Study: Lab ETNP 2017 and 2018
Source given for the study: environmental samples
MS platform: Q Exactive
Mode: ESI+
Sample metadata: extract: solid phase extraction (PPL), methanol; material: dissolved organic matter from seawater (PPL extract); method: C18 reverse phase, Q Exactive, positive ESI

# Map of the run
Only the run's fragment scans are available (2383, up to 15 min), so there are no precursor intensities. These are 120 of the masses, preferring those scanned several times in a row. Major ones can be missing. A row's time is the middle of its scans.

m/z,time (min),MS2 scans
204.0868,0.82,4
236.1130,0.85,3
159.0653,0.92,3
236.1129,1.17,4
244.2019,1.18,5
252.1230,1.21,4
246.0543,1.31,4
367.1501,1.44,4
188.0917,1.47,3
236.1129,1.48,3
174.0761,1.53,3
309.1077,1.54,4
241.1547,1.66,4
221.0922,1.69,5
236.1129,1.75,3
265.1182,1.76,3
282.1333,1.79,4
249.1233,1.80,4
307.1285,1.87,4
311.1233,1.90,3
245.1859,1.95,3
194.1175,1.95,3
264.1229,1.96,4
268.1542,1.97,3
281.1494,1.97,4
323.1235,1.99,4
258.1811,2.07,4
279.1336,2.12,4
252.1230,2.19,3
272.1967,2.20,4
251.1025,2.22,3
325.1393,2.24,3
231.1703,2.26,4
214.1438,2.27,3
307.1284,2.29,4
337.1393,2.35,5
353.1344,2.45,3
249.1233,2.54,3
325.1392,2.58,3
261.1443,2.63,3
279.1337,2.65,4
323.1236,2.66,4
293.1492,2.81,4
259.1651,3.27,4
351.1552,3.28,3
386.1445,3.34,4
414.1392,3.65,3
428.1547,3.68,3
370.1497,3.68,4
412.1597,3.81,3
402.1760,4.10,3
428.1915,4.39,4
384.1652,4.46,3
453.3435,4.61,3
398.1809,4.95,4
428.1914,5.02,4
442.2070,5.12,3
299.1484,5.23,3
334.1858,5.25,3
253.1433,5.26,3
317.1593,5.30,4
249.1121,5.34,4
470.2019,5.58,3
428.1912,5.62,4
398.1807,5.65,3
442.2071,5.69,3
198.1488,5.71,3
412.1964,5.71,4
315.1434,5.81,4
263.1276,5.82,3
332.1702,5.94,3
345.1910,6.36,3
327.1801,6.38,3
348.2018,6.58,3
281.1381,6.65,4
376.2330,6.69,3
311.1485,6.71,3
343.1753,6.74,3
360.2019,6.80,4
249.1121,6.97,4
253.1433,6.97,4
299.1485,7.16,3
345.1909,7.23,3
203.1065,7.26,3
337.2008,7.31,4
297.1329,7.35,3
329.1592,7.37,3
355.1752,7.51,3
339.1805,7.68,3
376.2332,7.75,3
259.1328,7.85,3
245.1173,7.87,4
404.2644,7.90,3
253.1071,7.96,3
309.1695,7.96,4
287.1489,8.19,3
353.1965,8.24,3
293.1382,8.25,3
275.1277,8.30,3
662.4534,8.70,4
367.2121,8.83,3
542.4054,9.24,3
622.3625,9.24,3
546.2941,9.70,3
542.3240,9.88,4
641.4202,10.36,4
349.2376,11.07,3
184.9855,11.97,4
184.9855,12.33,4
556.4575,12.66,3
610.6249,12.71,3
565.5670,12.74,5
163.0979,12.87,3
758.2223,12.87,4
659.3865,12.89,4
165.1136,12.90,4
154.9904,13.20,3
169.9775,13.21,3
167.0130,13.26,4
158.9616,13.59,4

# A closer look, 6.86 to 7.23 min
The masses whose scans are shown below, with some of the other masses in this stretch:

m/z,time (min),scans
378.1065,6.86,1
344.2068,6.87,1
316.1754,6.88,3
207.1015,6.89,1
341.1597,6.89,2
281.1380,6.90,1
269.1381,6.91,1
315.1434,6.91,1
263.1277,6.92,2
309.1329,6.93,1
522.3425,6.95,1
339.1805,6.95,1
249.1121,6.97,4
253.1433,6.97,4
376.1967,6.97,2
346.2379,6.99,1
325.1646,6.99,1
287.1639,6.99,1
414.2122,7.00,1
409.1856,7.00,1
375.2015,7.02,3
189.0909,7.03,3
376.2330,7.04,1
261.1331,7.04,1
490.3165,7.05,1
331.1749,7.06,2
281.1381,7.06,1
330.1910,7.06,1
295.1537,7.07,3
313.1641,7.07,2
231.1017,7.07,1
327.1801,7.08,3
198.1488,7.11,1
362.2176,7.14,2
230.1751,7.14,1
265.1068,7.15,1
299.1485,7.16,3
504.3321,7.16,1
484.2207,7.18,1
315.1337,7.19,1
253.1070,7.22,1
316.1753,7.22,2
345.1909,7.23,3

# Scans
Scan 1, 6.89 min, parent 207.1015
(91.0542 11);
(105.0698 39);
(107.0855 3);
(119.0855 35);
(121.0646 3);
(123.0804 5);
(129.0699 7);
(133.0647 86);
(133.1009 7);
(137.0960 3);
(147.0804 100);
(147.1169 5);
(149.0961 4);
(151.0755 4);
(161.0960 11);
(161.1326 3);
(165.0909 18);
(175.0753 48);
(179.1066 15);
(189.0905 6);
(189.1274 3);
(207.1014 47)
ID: Composition C12H15O3+; not identified further.
Peaks: 91.0542 = C7H7+ (C5H8O3 lost); 105.0698 = C8H9+ (C4H6O3 lost); 119.0855 = C9H11+ (C3H4O3 lost); 123.0804 = C8H11O+ (C4H4O2 lost); 129.0699 = C10H9+ (C2H6O3 lost); 133.0647 = C9H9O+ (C3H6O2 lost); 133.1009 = C10H13+ (C2H2O3 lost); 147.0804 = C10H11O+ (C2H4O2 lost); 151.0755 = C9H11O2+ (C3H4O lost); 161.0960 = C11H13O+ (CH2O2 lost); 165.0909 = C10H13O2+ (C2H2O lost); 175.0753 = C11H11O2+ (CH4O lost); 179.1066 = C11H15O2+ (CO lost); 189.0905 = C12H13O2+ (H2O lost); 207.1014 = C12H15O3+ (precursor)

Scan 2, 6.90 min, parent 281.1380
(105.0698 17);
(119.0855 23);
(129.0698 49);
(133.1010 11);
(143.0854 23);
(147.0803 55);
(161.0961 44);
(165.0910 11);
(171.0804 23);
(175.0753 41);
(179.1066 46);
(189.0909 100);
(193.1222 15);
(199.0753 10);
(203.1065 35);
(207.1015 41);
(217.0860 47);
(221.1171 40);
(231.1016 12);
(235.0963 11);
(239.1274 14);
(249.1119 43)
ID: Composition C15H21O5+; not identified further.
Peaks: 105.0698 = C8H9+ (C7H12O5 lost); 119.0855 = C9H11+ (C6H10O5 lost); 129.0698 = C10H9+ (C5H12O5 lost); 133.1010 = C10H13+ (C5H8O5 lost); 143.0854 = C11H11+ (C4H10O5 lost); 147.0803 = C10H11O+ (C5H10O4 lost); 161.0961 = C11H13O+ (C4H8O4 lost); 165.0910 = C10H13O2+ (C5H8O3 lost); 171.0804 = C12H11O+; 175.0753 = C11H11O2+ (C4H10O3 lost); 179.1066 = C11H15O2+ (C4H6O3 lost); 189.0909 = C12H13O2+ (C3H8O3 lost); 193.1222 = C12H17O2+ (C3H4O3 lost); 199.0753 = C13H11O2+; 203.1065 = C13H15O2+ (C2H6O3 lost); 207.1015 = C12H15O3+ (C3H6O2 lost); 217.0860 = C13H13O3+; 221.1171 = C13H17O3+ (C2H4O2 lost); 231.1016 = C14H15O3+; 235.0963 = C13H15O4+ (C2H6O lost); 239.1274 = C13H19O4+ (C2H2O lost); 249.1119 = C14H17O4+ (CH4O lost)

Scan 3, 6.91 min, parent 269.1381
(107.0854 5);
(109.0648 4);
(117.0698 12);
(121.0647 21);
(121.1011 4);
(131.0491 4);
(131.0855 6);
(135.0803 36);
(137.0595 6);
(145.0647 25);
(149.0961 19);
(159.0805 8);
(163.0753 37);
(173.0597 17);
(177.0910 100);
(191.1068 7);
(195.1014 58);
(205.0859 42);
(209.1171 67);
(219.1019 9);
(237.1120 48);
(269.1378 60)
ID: Composition C14H21O5+; not identified further.
Peaks: 107.0854 = C8H11+ (C6H10O5 lost); 117.0698 = C9H9+ (C5H12O5 lost); 121.0647 = C8H9O+ (C6H12O4 lost); 131.0855 = C10H11+ (C4H10O5 lost); 135.0803 = C9H11O+ (C5H10O4 lost); 137.0595 = C8H9O2+ (C6H12O3 lost); 145.0647 = C10H9O+; 149.0961 = C10H13O+ (C4H8O4 lost); 159.0805 = C11H11O+; 163.0753 = C10H11O2+ (C4H10O3 lost); 173.0597 = C11H9O2+; 177.0910 = C11H13O2+ (C3H8O3 lost); 191.1068 = C12H15O2+ (C2H6O3 lost); 195.1014 = C11H15O3+ (C3H6O2 lost); 205.0859 = C12H13O3+; 209.1171 = C12H17O3+ (C2H4O2 lost); 219.1019 = C13H15O3+; 237.1120 = C13H17O4+ (CH4O lost); 269.1378 = C14H21O5+ (precursor)

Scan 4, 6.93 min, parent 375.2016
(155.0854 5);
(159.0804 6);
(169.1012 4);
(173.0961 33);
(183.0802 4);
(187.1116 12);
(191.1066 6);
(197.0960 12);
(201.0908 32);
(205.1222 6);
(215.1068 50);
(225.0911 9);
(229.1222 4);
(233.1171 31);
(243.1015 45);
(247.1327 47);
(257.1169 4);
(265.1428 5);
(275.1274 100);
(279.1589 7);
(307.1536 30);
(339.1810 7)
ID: Ion C18H31O8+, likely [M+H]+ of C18H30O8; structure open.
Peaks: 155.0854 = C12H11+; 159.0804 = C11H11O+; 169.1012 = C13H13+; 173.0961 = C12H13O+; 183.0802 = C13H11O+; 187.1116 = C13H15O+; 191.1066 = C12H15O2+; 197.0960 = C14H13O+; 201.0908 = C13H13O2+; 205.1222 = C13H17O2+; 243.1015 = C15H15O3+; 247.1327 = C15H19O3+; 257.1169 = C16H17O3+; 265.1428 = C15H21O4+; 275.1274 = C16H19O4+; 279.1589 = C16H23O4+; 307.1536 = C17H23O5+; 339.1810 = C18H27O6+ (2 H2O lost)

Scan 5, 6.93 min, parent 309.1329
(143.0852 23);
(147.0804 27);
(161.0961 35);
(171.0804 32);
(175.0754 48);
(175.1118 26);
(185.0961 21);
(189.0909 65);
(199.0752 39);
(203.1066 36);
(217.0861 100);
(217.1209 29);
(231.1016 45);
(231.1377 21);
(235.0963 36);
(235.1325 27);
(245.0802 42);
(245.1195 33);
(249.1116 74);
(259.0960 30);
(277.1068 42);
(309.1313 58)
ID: Composition C16H21O6+; not identified further. May be an in-source fragment.
Peaks: 143.0852 = C11H11+ (C5H10O6 lost); 147.0804 = C10H11O+ (C6H10O5 lost); 161.0961 = C11H13O+ (C5H8O5 lost); 171.0804 = C12H11O+ (C4H10O5 lost); 175.0754 = C11H11O2+ (C5H10O4 lost); 175.1118 = C12H15O+ (C4H6O5 lost); 185.0961 = C13H13O+ (C3H8O5 lost); 189.0909 = C12H13O2+ (C4H8O4 lost); 199.0752 = C13H11O2+; 203.1066 = C13H15O2+ (C3H6O4 lost); 217.0861 = C13H13O3+ (C3H8O3 lost); 231.1016 = C14H15O3+ (C2H6O3 lost); 231.1377 = C15H19O2+ (CH2O4 lost); 235.0963 = C13H15O4+ (C3H6O2 lost); 235.1325 = C14H19O3+ (C2H2O3 lost); 245.0802 = C14H13O4+; 249.1116 = C14H17O4+ (C2H4O2 lost); 259.0960 = C15H15O4+; 277.1068 = C15H17O5+ (CH4O lost); 309.1313 = C16H21O6+ (precursor)

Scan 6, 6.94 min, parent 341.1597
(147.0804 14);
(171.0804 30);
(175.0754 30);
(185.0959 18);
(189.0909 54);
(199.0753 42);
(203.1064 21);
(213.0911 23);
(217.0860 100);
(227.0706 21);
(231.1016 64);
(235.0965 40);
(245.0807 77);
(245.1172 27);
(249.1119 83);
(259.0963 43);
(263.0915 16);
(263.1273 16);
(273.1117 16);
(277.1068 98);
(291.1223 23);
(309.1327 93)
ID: Ion C17H25O7+, likely [M+H]+ of C17H24O7; structure open.
Peaks: 147.0804 = C10H11O+ (C7H14O6 lost); 171.0804 = C12H11O+; 175.0754 = C11H11O2+ (C6H14O5 lost); 185.0959 = C13H13O+; 189.0909 = C12H13O2+ (C5H12O5 lost); 203.1064 = C13H15O2+ (C4H10O5 lost); 213.0911 = C14H13O2+; 227.0706 = C14H11O3+; 231.1016 = C14H15O3+; 235.0965 = C13H15O4+ (C4H10O3 lost); 245.0807 = C14H13O4+; 245.1172 = C15H17O3+; 249.1119 = C14H17O4+ (C3H8O3 lost); 259.0963 = C15H15O4+; 263.0915 = C14H15O5+; 263.1273 = C15H19O4+ (C2H6O3 lost); 273.1117 = C16H17O4+; 277.1068 = C15H17O5+; 291.1223 = C16H19O5+; 309.1327 = C16H21O6+ (CH4O lost)

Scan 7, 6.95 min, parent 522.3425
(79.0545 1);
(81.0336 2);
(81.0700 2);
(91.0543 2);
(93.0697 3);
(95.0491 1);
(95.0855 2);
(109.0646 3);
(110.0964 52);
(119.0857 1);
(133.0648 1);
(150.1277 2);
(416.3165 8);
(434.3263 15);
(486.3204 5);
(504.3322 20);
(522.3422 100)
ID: Composition C29H48NO7+; not identified further.
Peaks: 81.0700 = C6H9+; 93.0697 = C7H9+; 109.0646 = C7H9O+; 110.0964 = C7H12N+; 416.3165 = C26H42NO3+ (C3H6O4 lost); 434.3263 = C26H44NO4+ (C3H4O3 lost); 486.3204 = C29H44NO5+ (2 H2O lost); 504.3322 = C29H46NO6+ (H2O lost); 522.3422 = C29H48NO7+ (precursor)

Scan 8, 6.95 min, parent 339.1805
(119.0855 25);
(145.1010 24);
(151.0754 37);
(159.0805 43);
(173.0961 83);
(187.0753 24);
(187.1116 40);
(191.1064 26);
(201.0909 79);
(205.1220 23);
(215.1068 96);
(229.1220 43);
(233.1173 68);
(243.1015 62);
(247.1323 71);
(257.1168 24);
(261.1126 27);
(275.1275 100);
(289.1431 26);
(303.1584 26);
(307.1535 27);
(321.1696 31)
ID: Comes out with scan 4, and together they fit one molecule, C18H30O8, as [M+H]+ there and [M+H-2H2O]+ here. So this ion is probably C18H27O6+.
Peaks: 119.0855 = C9H11+; 145.1010 = C11H13+ (C7H14O6 lost); 151.0754 = C9H11O2+ (C9H16O4 lost); 159.0805 = C11H11O+ (C7H16O5 lost); 173.0961 = C12H13O+ (C6H14O5 lost); 187.1116 = C13H15O+ (C5H12O5 lost); 191.1064 = C12H15O2+ (C6H12O4 lost); 205.1220 = C13H17O2+ (C5H10O4 lost); 229.1220 = C15H17O2+; 233.1173 = C14H17O3+ (C4H10O3 lost); 243.1015 = C15H15O3+; 247.1323 = C15H19O3+ (C3H8O3 lost); 257.1168 = C16H17O3+; 261.1126 = C15H17O4+; 275.1275 = C16H19O4+; 289.1431 = C17H21O4+; 303.1584 = C18H23O4+ (2 H2O lost); 307.1535 = C17H23O5+ (CH4O lost); 321.1696 = C18H25O5+ (H2O lost)

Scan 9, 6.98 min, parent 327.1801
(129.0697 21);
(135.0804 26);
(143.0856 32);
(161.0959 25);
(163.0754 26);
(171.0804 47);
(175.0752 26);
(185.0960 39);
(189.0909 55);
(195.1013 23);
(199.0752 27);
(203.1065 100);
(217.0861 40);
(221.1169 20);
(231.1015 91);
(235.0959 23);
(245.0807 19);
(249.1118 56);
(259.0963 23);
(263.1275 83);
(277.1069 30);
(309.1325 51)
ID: Ion C17H27O6+, likely [M+H]+ of C17H26O6; structure open.
Peaks: 129.0697 = C10H9+; 135.0804 = C9H11O+ (C8H16O5 lost); 143.0856 = C11H11+; 161.0959 = C11H13O+ (C6H14O5 lost); 163.0754 = C10H11O2+ (C7H16O4 lost); 171.0804 = C12H11O+; 175.0752 = C11H11O2+; 195.1013 = C11H15O3+ (C6H12O3 lost); 221.1169 = C13H17O3+ (C4H10O3 lost); 231.1015 = C14H15O3+; 249.1118 = C14H17O4+; 263.1275 = C15H19O4+

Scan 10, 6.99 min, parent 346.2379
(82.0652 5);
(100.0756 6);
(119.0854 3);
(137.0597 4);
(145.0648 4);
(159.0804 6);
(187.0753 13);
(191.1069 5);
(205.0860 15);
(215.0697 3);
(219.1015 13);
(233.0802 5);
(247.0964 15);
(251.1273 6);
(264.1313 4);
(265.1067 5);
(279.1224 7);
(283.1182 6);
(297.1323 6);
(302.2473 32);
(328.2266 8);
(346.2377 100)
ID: Composition C21H32NO3+; not identified further.
Chance of each structure for C21H31NO3 [M+H]+: CC12CCC3C(CC4(O)C5CCN4CCC35C)C1CC1OC(=O)CC12, p=13%; Samandaridine, CC12CCC3C(CCC4CC5NCC(O5)C43C)C1CC1OC(=O)CC12, p=6%; not listed, p=81%
Peaks: 82.0652 = C5H8N+; 100.0756 = C5H10NO+; 119.0854 = C9H11+; 137.0597 = C8H9O2+; 145.0648 = C10H9O+; 159.0804 = C11H11O+ (C10H21NO2 lost); 187.0753 = C12H11O2+ (C9H21NO lost); 191.1069 = C12H15O2+ (C9H17NO lost); 205.0860 = C12H13O3+ (C9H19N lost); 219.1015 = C13H15O3+ (C8H17N lost); 302.2473 = C20H32NO+ (CO2 lost); 328.2266 = C21H30NO2+ (H2O lost); 346.2377 = C21H32NO3+ (precursor)

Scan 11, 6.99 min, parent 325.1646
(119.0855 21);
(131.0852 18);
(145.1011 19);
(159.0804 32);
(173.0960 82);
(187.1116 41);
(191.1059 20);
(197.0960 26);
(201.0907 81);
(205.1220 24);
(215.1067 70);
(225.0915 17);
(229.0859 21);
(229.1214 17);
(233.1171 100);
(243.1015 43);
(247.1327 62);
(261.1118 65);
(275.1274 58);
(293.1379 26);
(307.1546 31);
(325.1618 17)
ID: Composition C17H25O6+; not identified further.
Peaks: 119.0855 = C9H11+; 131.0852 = C10H11+ (C7H14O6 lost); 145.1011 = C11H13+ (C6H12O6 lost); 159.0804 = C11H11O+ (C6H14O5 lost); 173.0960 = C12H13O+ (C5H12O5 lost); 187.1116 = C13H15O+ (C4H10O5 lost); 191.1059 = C12H15O2+ (C5H10O4 lost); 197.0960 = C14H13O+; 205.1220 = C13H17O2+ (C4H8O4 lost); 215.1067 = C14H15O2+; 225.0915 = C15H13O2+; 229.0859 = C14H13O3+; 229.1214 = C15H17O2+; 233.1171 = C14H17O3+ (C3H8O3 lost); 243.1015 = C15H15O3+; 247.1327 = C15H19O3+ (C2H6O3 lost); 261.1118 = C15H17O4+; 275.1274 = C16H19O4+; 293.1379 = C16H21O5+ (CH4O lost); 307.1546 = C17H23O5+ (H2O lost); 325.1618 = C17H25O6+ (precursor)

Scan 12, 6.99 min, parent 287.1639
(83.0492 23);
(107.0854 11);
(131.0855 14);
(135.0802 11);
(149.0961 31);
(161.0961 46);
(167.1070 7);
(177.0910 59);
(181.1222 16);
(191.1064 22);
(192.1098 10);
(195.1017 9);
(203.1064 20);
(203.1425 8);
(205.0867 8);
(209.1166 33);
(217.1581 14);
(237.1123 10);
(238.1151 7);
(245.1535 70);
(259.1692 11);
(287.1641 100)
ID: Composition C18H23O3+; not identified further.
Peaks: 83.0492 = C5H7O+; 107.0854 = C8H11+ (C10H12O3 lost); 131.0855 = C10H11+ (C8H12O3 lost); 135.0802 = C9H11O+ (C9H12O2 lost); 149.0961 = C10H13O+ (C8H10O2 lost); 161.0961 = C11H13O+ (C7H10O2 lost); 167.1070 = C10H15O2+ (C8H8O lost); 177.0910 = C11H13O2+ (C7H10O lost); 181.1222 = C11H17O2+ (C7H6O lost); 191.1064 = C12H15O2+ (C6H8O lost); 195.1017 = C11H15O3+ (C7H8 lost); 203.1064 = C13H15O2+ (C5H8O lost); 203.1425 = C14H19O+ (C4H4O2 lost); 205.0867 = C12H13O3+ (C6H10 lost); 209.1166 = C12H17O3+ (C6H6 lost); 217.1581 = C15H21O+ (C3H2O2 lost); 245.1535 = C16H21O2+ (C2H2O lost); 259.1692 = C17H23O2+ (CO lost); 287.1641 = C18H23O3+ (precursor)

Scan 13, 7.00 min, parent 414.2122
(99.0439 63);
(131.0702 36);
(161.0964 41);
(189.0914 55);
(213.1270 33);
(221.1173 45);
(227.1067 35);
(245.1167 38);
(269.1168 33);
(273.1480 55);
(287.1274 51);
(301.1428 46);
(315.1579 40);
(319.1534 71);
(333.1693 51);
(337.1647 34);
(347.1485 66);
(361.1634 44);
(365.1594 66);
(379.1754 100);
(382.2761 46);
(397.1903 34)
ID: Ion C20H32NO8+, likely [M+NH4]+ of C20H28O8; structure open.
Peaks: 99.0439 = C5H7O2+; 131.0702 = C6H11O3+; 161.0964 = C11H13O+; 189.0914 = C12H13O2+; 213.1270 = C15H17O+; 221.1173 = C13H17O3+ (C7H15NO5 lost); 227.1067 = C15H15O2+; 269.1168 = C17H17O3+; 273.1480 = C17H21O3+; 287.1274 = C17H19O4+; 301.1428 = C18H21O4+; 315.1579 = C19H23O4+; 319.1534 = C18H23O5+; 333.1693 = C19H25O5+; 337.1647 = C18H25O6+ (C2H7NO2 lost); 347.1485 = C19H23O6+; 361.1634 = C20H25O6+ (2 H2O + NH3 lost); 365.1594 = C19H25O7+; 379.1754 = C20H27O7+ (H2O + NH3 lost)

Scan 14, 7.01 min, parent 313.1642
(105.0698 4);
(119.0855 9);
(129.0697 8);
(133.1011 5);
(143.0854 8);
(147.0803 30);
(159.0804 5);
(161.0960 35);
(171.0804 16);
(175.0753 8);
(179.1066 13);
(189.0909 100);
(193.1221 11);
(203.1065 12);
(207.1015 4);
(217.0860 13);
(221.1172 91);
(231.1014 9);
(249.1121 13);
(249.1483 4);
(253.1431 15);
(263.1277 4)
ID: Ion C16H25O6+, likely [M+H]+ of C16H24O6; structure open.
Peaks: 119.0855 = C9H11+ (C7H14O6 lost); 129.0697 = C10H9+; 133.1011 = C10H13+ (C6H12O6 lost); 143.0854 = C11H11+; 147.0803 = C10H11O+ (C6H14O5 lost); 159.0804 = C11H11O+; 161.0960 = C11H13O+ (C5H12O5 lost); 171.0804 = C12H11O+; 179.1066 = C11H15O2+ (C5H10O4 lost); 193.1221 = C12H17O2+ (C4H8O4 lost); 203.1065 = C13H15O2+; 207.1015 = C12H15O3+ (C4H10O3 lost); 217.0860 = C13H13O3+; 221.1172 = C13H17O3+ (C3H8O3 lost); 231.1014 = C14H15O3+; 249.1121 = C14H17O4+; 253.1431 = C14H21O4+ (C2H4O2 lost)

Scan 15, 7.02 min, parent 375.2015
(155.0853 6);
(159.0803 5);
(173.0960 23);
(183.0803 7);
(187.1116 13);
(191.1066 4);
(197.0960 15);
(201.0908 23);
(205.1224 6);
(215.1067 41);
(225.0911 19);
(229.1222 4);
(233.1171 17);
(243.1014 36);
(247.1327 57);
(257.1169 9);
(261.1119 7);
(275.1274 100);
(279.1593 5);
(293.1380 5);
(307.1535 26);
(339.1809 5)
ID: Ion C18H31O8+, likely [M+H]+ of C18H30O8; structure open.
Peaks: 155.0853 = C12H11+; 159.0803 = C11H11O+; 173.0960 = C12H13O+; 183.0803 = C13H11O+; 187.1116 = C13H15O+; 191.1066 = C12H15O2+; 197.0960 = C14H13O+; 201.0908 = C13H13O2+; 205.1224 = C13H17O2+; 229.1222 = C15H17O2+; 243.1014 = C15H15O3+; 247.1327 = C15H19O3+; 257.1169 = C16H17O3+; 261.1119 = C15H17O4+; 275.1274 = C16H19O4+; 279.1593 = C16H23O4+; 293.1380 = C16H21O5+; 307.1535 = C17H23O5+; 339.1809 = C18H27O6+ (2 H2O lost)

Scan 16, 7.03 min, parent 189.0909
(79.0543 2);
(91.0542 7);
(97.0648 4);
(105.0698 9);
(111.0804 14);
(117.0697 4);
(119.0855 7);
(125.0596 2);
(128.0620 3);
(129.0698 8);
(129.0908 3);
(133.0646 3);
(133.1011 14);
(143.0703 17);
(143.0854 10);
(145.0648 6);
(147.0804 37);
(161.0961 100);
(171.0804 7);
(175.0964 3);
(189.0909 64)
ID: Composition C12H13O2+; not identified further.
Peaks: 91.0542 = C7H7+ (C5H6O2 lost); 105.0698 = C8H9+ (C4H4O2 lost); 117.0697 = C9H9+ (C3H4O2 lost); 119.0855 = C9H11+ (C3H2O2 lost); 129.0698 = C10H9+ (C2H4O2 lost); 133.1011 = C10H13+ (C2O2 lost); 143.0854 = C11H11+ (CH2O2 lost); 145.0648 = C10H9O+ (C2H4O lost); 147.0804 = C10H11O+ (C2H2O lost); 161.0961 = C11H13O+ (CO lost); 171.0804 = C12H11O+ (H2O lost); 189.0909 = C12H13O2+ (precursor)

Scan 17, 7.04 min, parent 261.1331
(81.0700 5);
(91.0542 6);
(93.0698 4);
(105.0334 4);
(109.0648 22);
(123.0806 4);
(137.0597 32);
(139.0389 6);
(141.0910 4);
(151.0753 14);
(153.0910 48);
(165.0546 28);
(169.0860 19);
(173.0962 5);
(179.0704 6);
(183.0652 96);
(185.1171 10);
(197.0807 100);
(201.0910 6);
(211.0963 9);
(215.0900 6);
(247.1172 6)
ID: Ion C12H21O6+, likely [M+H]+ of C12H20O6; structure open.
Peaks: 81.0700 = C6H9+ (C6H12O6 lost); 91.0542 = C7H7+; 105.0334 = C7H5O+; 109.0648 = C7H9O+ (C5H12O5 lost); 123.0806 = C8H11O+ (C4H10O5 lost); 137.0597 = C8H9O2+; 139.0389 = C7H7O3+; 151.0753 = C9H11O2+; 153.0910 = C9H13O2+ (C3H8O4 lost); 165.0546 = C9H9O3+; 169.0860 = C9H13O3+ (C3H8O3 lost); 179.0704 = C10H11O3+; 183.0652 = C9H11O4+; 185.1171 = C10H17O3+ (C2H4O3 lost); 197.0807 = C10H13O4+; 211.0963 = C11H15O4+; 247.1172 = C11H19O6+ (CH2 lost)

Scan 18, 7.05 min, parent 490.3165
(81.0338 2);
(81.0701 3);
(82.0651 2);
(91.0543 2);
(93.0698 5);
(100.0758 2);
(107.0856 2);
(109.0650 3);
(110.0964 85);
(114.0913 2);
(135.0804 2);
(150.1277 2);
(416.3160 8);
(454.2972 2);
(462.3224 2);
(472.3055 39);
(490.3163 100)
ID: Composition C28H44NO6+; not identified further.
Peaks: 93.0698 = C7H9+; 110.0964 = C7H12N+; 416.3160 = C26H42NO3+ (C2H2O3 lost); 472.3055 = C28H42NO5+ (H2O lost); 490.3163 = C28H44NO6+ (precursor)

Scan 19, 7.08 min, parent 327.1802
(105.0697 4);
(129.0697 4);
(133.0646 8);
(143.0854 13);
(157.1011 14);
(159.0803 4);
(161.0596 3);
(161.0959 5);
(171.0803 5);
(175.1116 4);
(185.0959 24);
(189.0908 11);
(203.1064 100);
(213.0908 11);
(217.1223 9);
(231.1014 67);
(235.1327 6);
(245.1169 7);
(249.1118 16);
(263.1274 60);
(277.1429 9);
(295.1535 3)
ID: Ion C17H27O6+, likely [M+H]+ of C17H26O6; structure open.
Peaks: 105.0697 = C8H9+; 129.0697 = C10H9+; 133.0646 = C9H9O+ (C8H18O5 lost); 143.0854 = C11H11+; 157.1011 = C12H13+; 161.0959 = C11H13O+ (C6H14O5 lost); 171.0803 = C12H11O+; 175.1116 = C12H15O+ (C5H12O5 lost); 213.0908 = C14H13O2+; 217.1223 = C14H17O2+; 231.1014 = C14H15O3+; 235.1327 = C14H19O3+ (C3H8O3 lost); 245.1169 = C15H17O3+; 249.1118 = C14H17O4+; 263.1274 = C15H19O4+; 277.1429 = C16H21O4+

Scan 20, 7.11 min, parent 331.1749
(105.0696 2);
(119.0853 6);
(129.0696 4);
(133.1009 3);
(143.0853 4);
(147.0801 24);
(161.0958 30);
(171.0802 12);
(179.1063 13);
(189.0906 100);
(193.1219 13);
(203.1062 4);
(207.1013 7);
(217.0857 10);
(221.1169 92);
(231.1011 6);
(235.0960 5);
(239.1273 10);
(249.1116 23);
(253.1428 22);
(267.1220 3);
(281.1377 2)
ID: Ion C16H27O7+, likely [M+H]+ of C16H26O7; structure open.
Peaks: 119.0853 = C9H11+; 129.0696 = C10H9+; 143.0853 = C11H11+; 147.0801 = C10H11O+; 161.0958 = C11H13O+; 171.0802 = C12H11O+; 179.1063 = C11H15O2+ (C5H12O5 lost); 193.1219 = C12H17O2+ (C4H10O5 lost); 203.1062 = C13H15O2+; 217.0857 = C13H13O3+; 221.1169 = C13H17O3+; 231.1011 = C14H15O3+; 235.0960 = C13H15O4+; 239.1273 = C13H19O4+ (C3H8O3 lost); 249.1116 = C14H17O4+; 253.1428 = C14H21O4+ (C2H6O3 lost)

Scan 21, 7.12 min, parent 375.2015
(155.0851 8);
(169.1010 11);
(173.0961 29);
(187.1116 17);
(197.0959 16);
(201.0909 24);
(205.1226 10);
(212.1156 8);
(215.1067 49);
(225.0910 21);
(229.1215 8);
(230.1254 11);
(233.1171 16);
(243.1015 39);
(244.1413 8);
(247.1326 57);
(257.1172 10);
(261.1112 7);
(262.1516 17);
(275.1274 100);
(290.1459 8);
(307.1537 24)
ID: Ion C18H31O8+, likely [M+H]+ of C18H30O8; structure open.
Peaks: 155.0851 = C12H11+; 169.1010 = C13H13+; 173.0961 = C12H13O+; 187.1116 = C13H15O+; 197.0959 = C14H13O+; 201.0909 = C13H13O2+; 205.1226 = C13H17O2+; 229.1215 = C15H17O2+; 243.1015 = C15H15O3+; 247.1326 = C15H19O3+; 257.1172 = C16H17O3+; 261.1112 = C15H17O4+; 275.1274 = C16H19O4+; 307.1537 = C17H23O5+

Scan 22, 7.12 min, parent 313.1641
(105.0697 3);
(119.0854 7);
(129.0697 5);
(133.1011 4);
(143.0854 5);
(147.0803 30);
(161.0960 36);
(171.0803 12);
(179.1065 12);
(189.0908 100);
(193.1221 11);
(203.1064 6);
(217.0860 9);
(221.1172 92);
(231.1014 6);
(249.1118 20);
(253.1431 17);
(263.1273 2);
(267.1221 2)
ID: Elutes with scan 20, and the two masses fit one molecule, C16H26O7, as [M+H]+ there and [M+H-H2O]+ here. So this ion is probably C16H25O6+.
Peaks: 119.0854 = C9H11+ (C7H14O6 lost); 129.0697 = C10H9+; 133.1011 = C10H13+ (C6H12O6 lost); 143.0854 = C11H11+; 147.0803 = C10H11O+ (C6H14O5 lost); 161.0960 = C11H13O+ (C5H12O5 lost); 171.0803 = C12H11O+; 179.1065 = C11H15O2+ (C5H10O4 lost); 193.1221 = C12H17O2+ (C4H8O4 lost); 203.1064 = C13H15O2+; 217.0860 = C13H13O3+; 221.1172 = C13H17O3+ (C3H8O3 lost); 231.1014 = C14H15O3+; 249.1118 = C14H17O4+; 253.1431 = C14H21O4+ (C2H4O2 lost)

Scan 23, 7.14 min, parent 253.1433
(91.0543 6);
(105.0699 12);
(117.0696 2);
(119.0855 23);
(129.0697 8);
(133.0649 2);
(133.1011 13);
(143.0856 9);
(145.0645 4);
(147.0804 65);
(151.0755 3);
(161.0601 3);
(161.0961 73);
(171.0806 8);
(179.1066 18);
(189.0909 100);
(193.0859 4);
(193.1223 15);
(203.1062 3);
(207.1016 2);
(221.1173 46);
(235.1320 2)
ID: Composition C14H21O4+; not identified further.
Peaks: 91.0543 = C7H7+ (C7H14O4 lost); 105.0699 = C8H9+ (C6H12O4 lost); 119.0855 = C9H11+ (C5H10O4 lost); 129.0697 = C10H9+; 133.1011 = C10H13+ (C4H8O4 lost); 143.0856 = C11H11+; 147.0804 = C10H11O+ (C4H10O3 lost); 161.0961 = C11H13O+ (C3H8O3 lost); 171.0806 = C12H11O+; 179.1066 = C11H15O2+ (C3H6O2 lost); 189.0909 = C12H13O2+; 193.1223 = C12H17O2+ (C2H4O2 lost); 221.1173 = C13H17O3+ (CH4O lost)

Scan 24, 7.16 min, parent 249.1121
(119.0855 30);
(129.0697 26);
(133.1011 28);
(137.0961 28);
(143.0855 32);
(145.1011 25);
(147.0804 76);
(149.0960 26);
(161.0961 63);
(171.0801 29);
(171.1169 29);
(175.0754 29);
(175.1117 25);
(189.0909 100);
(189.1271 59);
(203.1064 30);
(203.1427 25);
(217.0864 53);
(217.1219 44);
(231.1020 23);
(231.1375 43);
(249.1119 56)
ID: Composition C14H17O4+; not identified further.
Peaks: 119.0855 = C9H11+ (C5H6O4 lost); 129.0697 = C10H9+ (C4H8O4 lost); 133.1011 = C10H13+ (C4H4O4 lost); 137.0961 = C9H13O+ (C5H4O3 lost); 143.0855 = C11H11+ (C3H6O4 lost); 145.1011 = C11H13+ (C3H4O4 lost); 147.0804 = C10H11O+ (C4H6O3 lost); 149.0960 = C10H13O+ (C4H4O3 lost); 161.0961 = C11H13O+ (C3H4O3 lost); 171.0801 = C12H11O+ (C2H6O3 lost); 171.1169 = C13H15+ (CH2O4 lost); 175.0754 = C11H11O2+ (C3H6O2 lost); 175.1117 = C12H15O+ (C2H2O3 lost); 189.0909 = C12H13O2+ (C2H4O2 lost); 203.1064 = C13H15O2+ (CH2O2 lost); 217.0864 = C13H13O3+ (CH4O lost); 231.1020 = C14H15O3+ (H2O lost); 249.1119 = C14H17O4+ (precursor)

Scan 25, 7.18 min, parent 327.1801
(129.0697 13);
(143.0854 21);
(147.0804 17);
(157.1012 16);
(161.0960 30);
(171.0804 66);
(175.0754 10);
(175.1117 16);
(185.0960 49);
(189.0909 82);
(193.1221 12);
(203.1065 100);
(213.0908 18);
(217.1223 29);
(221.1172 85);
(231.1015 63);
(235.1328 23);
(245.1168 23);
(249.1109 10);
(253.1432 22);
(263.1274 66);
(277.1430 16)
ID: Ion C17H27O6+, likely [M+H]+ of C17H26O6; structure open.
Peaks: 129.0697 = C10H9+; 143.0854 = C11H11+; 147.0804 = C10H11O+ (C7H16O5 lost); 157.1012 = C12H13+; 161.0960 = C11H13O+ (C6H14O5 lost); 171.0804 = C12H11O+; 175.0754 = C11H11O2+; 175.1117 = C12H15O+ (C5H12O5 lost); 193.1221 = C12H17O2+ (C5H10O4 lost); 213.0908 = C14H13O2+; 217.1223 = C14H17O2+; 221.1172 = C13H17O3+ (C4H10O3 lost); 231.1015 = C14H15O3+; 235.1328 = C14H19O3+ (C3H8O3 lost); 245.1168 = C15H17O3+; 253.1432 = C14H21O4+ (C3H6O2 lost); 263.1274 = C15H19O4+; 277.1430 = C16H21O4+

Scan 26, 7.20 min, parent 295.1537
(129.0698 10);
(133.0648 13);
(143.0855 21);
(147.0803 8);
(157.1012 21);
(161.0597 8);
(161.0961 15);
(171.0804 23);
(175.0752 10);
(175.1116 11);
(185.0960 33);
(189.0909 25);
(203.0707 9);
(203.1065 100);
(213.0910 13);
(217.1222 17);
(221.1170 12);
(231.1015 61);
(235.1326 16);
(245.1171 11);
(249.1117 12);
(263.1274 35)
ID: Composition C16H23O5+; not identified further.
Peaks: 129.0698 = C10H9+ (C6H14O5 lost); 133.0648 = C9H9O+ (C7H14O4 lost); 143.0855 = C11H11+ (C5H12O5 lost); 147.0803 = C10H11O+ (C6H12O4 lost); 157.1012 = C12H13+ (C4H10O5 lost); 161.0597 = C10H9O2+ (C6H14O3 lost); 161.0961 = C11H13O+ (C5H10O4 lost); 175.0752 = C11H11O2+ (C5H12O3 lost); 175.1116 = C12H15O+ (C4H8O4 lost); 185.0960 = C13H13O+; 189.0909 = C12H13O2+ (C4H10O3 lost); 203.1065 = C13H15O2+ (C3H8O3 lost); 213.0910 = C14H13O2+; 217.1222 = C14H17O2+ (C2H6O3 lost); 221.1170 = C13H17O3+ (C3H6O2 lost); 231.1015 = C14H15O3+; 235.1326 = C14H19O3+ (C2H4O2 lost); 245.1171 = C15H17O3+; 249.1117 = C14H17O4+ (C2H6O lost); 263.1274 = C15H19O4+ (CH4O lost)

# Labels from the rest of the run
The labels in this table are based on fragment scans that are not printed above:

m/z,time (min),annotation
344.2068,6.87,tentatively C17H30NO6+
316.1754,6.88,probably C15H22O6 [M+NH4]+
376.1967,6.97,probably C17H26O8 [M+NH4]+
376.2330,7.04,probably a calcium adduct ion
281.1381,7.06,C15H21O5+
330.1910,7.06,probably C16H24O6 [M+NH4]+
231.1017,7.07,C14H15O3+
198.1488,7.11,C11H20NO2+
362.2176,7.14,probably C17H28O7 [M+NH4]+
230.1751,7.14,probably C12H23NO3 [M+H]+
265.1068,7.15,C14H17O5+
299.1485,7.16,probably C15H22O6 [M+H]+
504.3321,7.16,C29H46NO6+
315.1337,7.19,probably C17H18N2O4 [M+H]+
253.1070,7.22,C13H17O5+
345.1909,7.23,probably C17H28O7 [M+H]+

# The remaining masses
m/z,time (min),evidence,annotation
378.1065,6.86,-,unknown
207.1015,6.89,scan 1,C12H15O3+
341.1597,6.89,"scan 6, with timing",probably [M+H-H2O]+ of the molecule that gives 376.1967 (C17H26O8)
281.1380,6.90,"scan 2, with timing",probably [M+H-H2O]+ of the molecule that gives 316.1754 (C15H22O6)
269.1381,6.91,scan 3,C14H21O5+
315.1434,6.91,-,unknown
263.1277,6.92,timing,probably [M+H-2H2O]+ of the molecule that gives 316.1754 (C15H22O6)
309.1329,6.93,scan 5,C16H21O6+
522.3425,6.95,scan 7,C29H48NO7+
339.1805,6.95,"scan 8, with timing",probably [M+H-2H2O]+ of the molecule that gives 375.2015 (C18H30O8)
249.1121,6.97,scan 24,C14H17O4+
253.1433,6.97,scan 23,C14H21O4+
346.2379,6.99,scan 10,C21H32NO3+
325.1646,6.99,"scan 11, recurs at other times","C17H25O6+ (perhaps background, or a peak's tail)"
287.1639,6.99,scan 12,C18H23O3+
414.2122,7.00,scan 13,probably C20H28O8 [M+NH4]+
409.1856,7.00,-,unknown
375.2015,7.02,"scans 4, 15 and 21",probably C18H30O8 [M+H]+
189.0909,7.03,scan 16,C12H13O2+
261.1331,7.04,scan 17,probably C12H20O6 [M+H]+
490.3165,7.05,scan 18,C28H44NO6+
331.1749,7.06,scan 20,probably C16H26O7 [M+H]+
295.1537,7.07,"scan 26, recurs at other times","C16H23O5+ (perhaps background, or a peak's tail)"
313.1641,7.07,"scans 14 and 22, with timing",probably [M+H-H2O]+ of the molecule that gives 331.1749 (C16H26O7)
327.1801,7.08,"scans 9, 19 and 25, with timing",probably [M+H-H2O]+ of the molecule that gives 362.2176 (C17H28O7)
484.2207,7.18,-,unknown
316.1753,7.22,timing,probably [M+NH4]+ of the molecule that gives 299.1485 (C15H22O6)

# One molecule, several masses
- At 6.88 min, 3 masses probably come from one molecule, C15H22O6: 316.1754 [M+NH4]+, 281.1380 [M+H-H2O]+ and 263.1277 [M+H-2H2O]+.
- At 6.97 min, 2 masses probably come from one molecule, C17H26O8: 376.1967 [M+NH4]+ and 341.1597 [M+H-H2O]+.
- At 7.02 min, 2 masses probably come from one molecule, C18H30O8: 375.2015 [M+H]+ and 339.1805 [M+H-2H2O]+.
- At 7.06 min, 2 masses probably come from one molecule, C16H26O7: 331.1749 [M+H]+ and 313.1641 [M+H-H2O]+.
- At 7.14 min, 2 masses probably come from one molecule, C17H28O7: 362.2176 [M+NH4]+ and 327.1801 [M+H-H2O]+.
- At 7.16 min, 2 masses probably come from one molecule, C15H22O6: 299.1485 [M+H]+ and 316.1753 [M+NH4]+.